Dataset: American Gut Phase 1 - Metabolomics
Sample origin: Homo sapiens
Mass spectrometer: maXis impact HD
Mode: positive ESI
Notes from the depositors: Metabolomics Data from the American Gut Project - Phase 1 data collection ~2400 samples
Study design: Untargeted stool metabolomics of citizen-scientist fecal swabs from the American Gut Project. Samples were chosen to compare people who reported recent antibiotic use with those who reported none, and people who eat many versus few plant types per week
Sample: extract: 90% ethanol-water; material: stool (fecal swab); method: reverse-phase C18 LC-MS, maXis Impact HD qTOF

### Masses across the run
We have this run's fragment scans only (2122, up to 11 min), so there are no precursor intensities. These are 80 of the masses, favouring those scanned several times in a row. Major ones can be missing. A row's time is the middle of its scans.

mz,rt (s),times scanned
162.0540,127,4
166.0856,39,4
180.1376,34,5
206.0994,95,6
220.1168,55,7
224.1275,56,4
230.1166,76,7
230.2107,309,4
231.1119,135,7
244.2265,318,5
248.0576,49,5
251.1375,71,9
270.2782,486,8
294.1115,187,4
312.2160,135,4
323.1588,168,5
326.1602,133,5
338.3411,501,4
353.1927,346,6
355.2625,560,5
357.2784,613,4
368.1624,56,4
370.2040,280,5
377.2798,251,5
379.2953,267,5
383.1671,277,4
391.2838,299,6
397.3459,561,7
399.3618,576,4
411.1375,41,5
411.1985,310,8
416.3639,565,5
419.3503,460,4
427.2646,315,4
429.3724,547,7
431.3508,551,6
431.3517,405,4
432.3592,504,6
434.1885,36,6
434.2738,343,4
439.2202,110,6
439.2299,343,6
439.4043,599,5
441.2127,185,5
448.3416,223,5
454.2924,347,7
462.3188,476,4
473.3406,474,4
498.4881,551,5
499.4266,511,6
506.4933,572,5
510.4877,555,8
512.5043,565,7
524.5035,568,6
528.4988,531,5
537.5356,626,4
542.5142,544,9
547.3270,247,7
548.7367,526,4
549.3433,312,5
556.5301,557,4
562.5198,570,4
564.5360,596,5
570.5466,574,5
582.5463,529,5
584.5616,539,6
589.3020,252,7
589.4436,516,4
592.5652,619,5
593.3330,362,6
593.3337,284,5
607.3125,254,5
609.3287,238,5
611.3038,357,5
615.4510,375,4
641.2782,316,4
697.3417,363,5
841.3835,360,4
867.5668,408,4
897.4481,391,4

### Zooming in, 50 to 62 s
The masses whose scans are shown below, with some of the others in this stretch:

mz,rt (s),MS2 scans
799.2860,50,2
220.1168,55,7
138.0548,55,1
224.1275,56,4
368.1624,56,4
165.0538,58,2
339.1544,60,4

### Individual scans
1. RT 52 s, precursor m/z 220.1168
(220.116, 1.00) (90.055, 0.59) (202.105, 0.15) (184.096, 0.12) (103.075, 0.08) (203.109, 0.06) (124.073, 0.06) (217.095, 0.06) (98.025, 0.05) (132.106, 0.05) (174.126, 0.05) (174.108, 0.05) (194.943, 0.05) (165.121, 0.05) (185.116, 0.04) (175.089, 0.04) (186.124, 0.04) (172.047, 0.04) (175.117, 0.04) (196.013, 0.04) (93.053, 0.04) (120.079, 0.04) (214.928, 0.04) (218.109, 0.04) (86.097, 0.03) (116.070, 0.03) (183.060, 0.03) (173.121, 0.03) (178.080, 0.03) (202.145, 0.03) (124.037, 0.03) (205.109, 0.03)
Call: Likely formula C9H17NO5 ([M+H]+, ion C9H18NO5+). Class: Carboxylic acids and derivatives.
Possible structures for C9H17NO5 [M+H]+ (probability):
0.35 pantothenic acid, CC(C)(CO)C(O)C(=O)NCCC(=O)O
0.65 none of these
Peak formulas, by exact mass:
86.097 = C5H12N+
90.055 = C3H8NO2+
103.075 = C5H11O2+
116.070 = C5H10NO2+
120.079 = C8H10N+
184.096 = C9H14NO3+
220.116 = C9H18NO5+ precursor

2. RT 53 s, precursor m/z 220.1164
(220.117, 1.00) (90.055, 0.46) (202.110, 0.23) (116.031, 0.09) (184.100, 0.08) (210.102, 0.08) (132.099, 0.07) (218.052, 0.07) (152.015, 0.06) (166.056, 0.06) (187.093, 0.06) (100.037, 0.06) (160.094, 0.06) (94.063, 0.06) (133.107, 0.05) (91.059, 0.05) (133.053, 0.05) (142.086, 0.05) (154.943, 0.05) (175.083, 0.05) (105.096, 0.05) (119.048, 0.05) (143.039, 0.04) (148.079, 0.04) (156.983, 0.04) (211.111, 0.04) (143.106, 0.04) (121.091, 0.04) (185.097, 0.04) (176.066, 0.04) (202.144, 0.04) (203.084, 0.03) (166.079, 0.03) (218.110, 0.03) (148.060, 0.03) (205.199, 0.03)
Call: Best ion formula, uncertain: C9H18NO5+.

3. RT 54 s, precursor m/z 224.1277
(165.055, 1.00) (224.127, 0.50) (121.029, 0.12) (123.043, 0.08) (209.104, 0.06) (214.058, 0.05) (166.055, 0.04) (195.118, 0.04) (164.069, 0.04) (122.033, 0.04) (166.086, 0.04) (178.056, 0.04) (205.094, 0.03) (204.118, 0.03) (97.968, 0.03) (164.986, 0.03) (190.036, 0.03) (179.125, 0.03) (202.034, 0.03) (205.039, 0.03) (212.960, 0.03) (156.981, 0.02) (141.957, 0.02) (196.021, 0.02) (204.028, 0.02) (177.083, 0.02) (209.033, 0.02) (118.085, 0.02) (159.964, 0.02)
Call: The ion is C12H18NO3+. This scan alone may not settle the call.
Peak formulas, by exact mass:
121.029 = C7H5O2+
123.043 = C7H7O2+
165.055 = C9H9O3+
224.127 = C12H18NO3+ precursor

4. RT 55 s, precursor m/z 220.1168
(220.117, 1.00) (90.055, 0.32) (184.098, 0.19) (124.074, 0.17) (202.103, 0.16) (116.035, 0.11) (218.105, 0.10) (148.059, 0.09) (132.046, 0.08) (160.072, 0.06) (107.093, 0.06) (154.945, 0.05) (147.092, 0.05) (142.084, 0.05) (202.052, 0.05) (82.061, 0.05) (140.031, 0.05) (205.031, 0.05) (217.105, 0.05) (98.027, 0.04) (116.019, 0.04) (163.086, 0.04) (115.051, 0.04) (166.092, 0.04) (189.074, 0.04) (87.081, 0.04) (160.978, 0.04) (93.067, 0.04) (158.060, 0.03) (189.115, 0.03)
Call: [M+H]+ of C9H17NO5; best candidate, uncertain: pantothenic acid, CC(C)(CO)C(O)C(=O)NCCC(=O)O.

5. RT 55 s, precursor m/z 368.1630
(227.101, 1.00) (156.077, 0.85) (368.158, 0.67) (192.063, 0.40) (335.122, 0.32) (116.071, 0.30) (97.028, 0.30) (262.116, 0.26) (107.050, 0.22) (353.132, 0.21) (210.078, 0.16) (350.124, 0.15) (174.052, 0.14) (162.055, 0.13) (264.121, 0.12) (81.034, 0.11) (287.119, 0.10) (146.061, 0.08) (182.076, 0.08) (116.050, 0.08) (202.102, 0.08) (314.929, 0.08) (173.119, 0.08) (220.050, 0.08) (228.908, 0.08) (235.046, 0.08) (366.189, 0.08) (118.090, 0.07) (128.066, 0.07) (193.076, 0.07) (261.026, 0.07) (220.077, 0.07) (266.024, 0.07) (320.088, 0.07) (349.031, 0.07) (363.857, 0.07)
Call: Small ions: 116.071 C5H10NO2+, 116.050 C8H6N+, 107.050 C7H7O+.

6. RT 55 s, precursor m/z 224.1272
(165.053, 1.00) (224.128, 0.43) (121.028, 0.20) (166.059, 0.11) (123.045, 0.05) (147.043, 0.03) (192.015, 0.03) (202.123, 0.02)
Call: The ion is C12H18NO3+. This scan alone may not settle the call.
Peak formulas, by exact mass:
121.028 = C7H5O2+
165.053 = C9H9O3+
224.128 = C12H18NO3+ precursor

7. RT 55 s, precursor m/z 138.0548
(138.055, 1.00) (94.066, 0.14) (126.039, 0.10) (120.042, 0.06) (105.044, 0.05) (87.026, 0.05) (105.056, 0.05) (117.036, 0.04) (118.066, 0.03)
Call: The ion is C7H8NO2+. This scan alone may not settle the call.

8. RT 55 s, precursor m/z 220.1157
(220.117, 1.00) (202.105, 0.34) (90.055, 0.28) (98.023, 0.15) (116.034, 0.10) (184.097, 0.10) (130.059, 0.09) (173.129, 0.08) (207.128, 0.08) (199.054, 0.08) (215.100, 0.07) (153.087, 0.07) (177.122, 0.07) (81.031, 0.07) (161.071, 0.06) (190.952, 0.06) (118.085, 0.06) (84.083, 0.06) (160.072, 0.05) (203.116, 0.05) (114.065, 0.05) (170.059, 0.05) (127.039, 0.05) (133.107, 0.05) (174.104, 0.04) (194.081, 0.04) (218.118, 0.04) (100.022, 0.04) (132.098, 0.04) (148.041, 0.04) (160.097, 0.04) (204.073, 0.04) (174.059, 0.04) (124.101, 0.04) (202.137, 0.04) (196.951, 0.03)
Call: The ion is C9H18NO5+. This scan alone may not settle the call.

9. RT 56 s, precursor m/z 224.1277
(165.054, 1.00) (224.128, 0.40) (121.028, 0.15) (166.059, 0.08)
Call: Likely formula C12H18NO3 ([M]+, ion C12H18NO3+).
Possible structures for C12H18NO3 [M]+ (probability):
0.31 4-Hydroxybenzoylcholine, C[N+](C)(C)CCOC(=O)c1ccc(O)cc1
0.69 none of these
Peak formulas, by exact mass:
121.028 = C7H5O2+
165.054 = C9H9O3+
224.128 = C12H18NO3+ precursor

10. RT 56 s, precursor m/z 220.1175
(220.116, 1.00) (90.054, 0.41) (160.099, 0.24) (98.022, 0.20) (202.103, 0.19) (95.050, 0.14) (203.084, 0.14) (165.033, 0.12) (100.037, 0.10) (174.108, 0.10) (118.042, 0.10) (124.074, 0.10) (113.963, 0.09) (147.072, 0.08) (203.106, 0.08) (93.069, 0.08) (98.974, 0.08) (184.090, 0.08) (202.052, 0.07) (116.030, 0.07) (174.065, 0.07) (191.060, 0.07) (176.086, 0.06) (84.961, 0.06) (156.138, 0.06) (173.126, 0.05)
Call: [M+H]+ of C9H17NO5; best candidate, uncertain: pantothenic acid, CC(C)(CO)C(O)C(=O)NCCC(=O)O.

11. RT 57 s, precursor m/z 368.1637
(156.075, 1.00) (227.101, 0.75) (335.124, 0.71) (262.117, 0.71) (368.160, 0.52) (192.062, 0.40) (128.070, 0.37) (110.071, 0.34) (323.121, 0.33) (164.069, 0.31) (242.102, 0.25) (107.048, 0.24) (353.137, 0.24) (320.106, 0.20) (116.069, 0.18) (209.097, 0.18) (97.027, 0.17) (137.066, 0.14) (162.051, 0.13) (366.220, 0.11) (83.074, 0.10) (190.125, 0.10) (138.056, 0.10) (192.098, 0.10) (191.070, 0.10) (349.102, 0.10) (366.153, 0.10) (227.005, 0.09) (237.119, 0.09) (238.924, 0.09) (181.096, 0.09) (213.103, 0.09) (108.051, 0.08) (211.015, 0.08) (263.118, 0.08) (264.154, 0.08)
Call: Small ions: 116.069 C5H10NO2+.

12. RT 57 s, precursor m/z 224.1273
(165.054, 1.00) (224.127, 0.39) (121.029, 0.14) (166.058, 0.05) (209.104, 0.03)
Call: Likely formula C12H18NO3 ([M]+, ion C12H18NO3+). Class: Benzene and substituted derivatives.
Possible structures for C12H18NO3 [M]+ (probability):
0.32 4-Hydroxybenzoylcholine, C[N+](C)(C)CCOC(=O)c1ccc(O)cc1
0.68 none of these
Peak formulas, by exact mass:
121.029 = C7H5O2+
165.054 = C9H9O3+
224.127 = C12H18NO3+ precursor

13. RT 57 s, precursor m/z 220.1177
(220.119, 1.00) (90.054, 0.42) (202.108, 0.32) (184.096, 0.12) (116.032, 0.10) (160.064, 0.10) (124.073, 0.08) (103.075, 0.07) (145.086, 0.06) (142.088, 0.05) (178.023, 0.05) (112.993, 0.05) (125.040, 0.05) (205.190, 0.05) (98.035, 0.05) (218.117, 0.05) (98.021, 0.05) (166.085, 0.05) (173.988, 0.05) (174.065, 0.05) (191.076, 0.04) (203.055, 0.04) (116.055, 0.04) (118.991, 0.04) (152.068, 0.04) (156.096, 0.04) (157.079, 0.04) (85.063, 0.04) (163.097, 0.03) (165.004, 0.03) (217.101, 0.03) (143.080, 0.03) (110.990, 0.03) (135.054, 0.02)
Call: [M+H]+ of C9H17NO5; best candidate, uncertain: pantothenic acid, CC(C)(CO)C(O)C(=O)NCCC(=O)O.
Possible structures for C9H17NO5 [M+H]+ (probability):
0.58 pantothenic acid, CC(C)(CO)C(O)C(=O)NCCC(=O)O
0.42 none of these
Peak formulas, by exact mass:
90.054 = C3H8NO2+
103.075 = C5H11O2+
145.086 = C7H13O3+
163.097 = C7H15O4+
166.085 = C9H12NO2+
184.096 = C9H14NO3+
202.108 = C9H16NO4+
220.119 = C9H18NO5+ precursor

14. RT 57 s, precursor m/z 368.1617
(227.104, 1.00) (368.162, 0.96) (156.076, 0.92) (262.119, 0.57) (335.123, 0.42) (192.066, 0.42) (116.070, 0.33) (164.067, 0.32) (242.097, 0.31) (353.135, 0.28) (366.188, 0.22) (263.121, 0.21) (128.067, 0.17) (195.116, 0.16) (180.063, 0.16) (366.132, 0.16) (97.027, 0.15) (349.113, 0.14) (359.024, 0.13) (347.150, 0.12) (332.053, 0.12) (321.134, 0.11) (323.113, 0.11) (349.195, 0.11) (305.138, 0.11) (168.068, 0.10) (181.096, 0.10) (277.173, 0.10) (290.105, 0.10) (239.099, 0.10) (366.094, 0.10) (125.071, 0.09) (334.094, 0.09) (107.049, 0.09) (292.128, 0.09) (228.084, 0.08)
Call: Small ions: 125.071 C6H9N2O+, 116.070 C5H10NO2+.

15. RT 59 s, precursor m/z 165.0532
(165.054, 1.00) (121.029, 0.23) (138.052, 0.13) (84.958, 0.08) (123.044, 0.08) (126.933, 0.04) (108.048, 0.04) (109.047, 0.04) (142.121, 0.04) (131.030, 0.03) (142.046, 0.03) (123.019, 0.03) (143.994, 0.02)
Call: Best ion formula, uncertain: C9H9O3+. This scan alone may not settle the call.

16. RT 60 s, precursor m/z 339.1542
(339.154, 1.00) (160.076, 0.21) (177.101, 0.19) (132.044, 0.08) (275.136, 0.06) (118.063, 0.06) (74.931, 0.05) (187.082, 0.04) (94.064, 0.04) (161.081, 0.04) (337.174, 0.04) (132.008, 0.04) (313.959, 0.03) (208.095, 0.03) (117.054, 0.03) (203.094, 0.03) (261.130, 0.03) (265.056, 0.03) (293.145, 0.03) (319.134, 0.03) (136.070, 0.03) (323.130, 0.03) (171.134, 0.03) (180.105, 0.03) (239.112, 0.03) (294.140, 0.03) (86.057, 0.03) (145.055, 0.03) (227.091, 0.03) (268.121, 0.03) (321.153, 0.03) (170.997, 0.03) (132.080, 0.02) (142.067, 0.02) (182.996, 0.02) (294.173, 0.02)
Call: Losses from the precursor: CH2O2 + H2O to 275.136, C6H10O5 to 177.101. Candidate ion formulas, none certain: C16H23N2O6+, score 0.71. If right, neutral C16H22N2O6, [M+H]+. Under C16H23N2O6+: fragment formulas: 275.136 C15H19N2O3+, 261.130 C12H21O6+, 227.091 C11H15O5+, 208.095 C11H14NO3+, 177.101 C10H13N2O+, 160.076 C10H10NO+, 132.080 C9H10N+, 132.044 C8H6NO+, 118.063 C8H8N+, 117.054 C5H9O3+, 94.064 C6H8N+.

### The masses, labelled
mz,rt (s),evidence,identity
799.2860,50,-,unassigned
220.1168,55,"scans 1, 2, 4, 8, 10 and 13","tentatively pantothenic acid, C9H17NO5 [M+H]+"
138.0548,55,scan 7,probably C7H8NO2+
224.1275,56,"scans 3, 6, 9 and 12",probably C12H18NO3 [M]+
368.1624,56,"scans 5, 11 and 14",unassigned
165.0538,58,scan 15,tentatively C9H9O3+
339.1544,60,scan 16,unassigned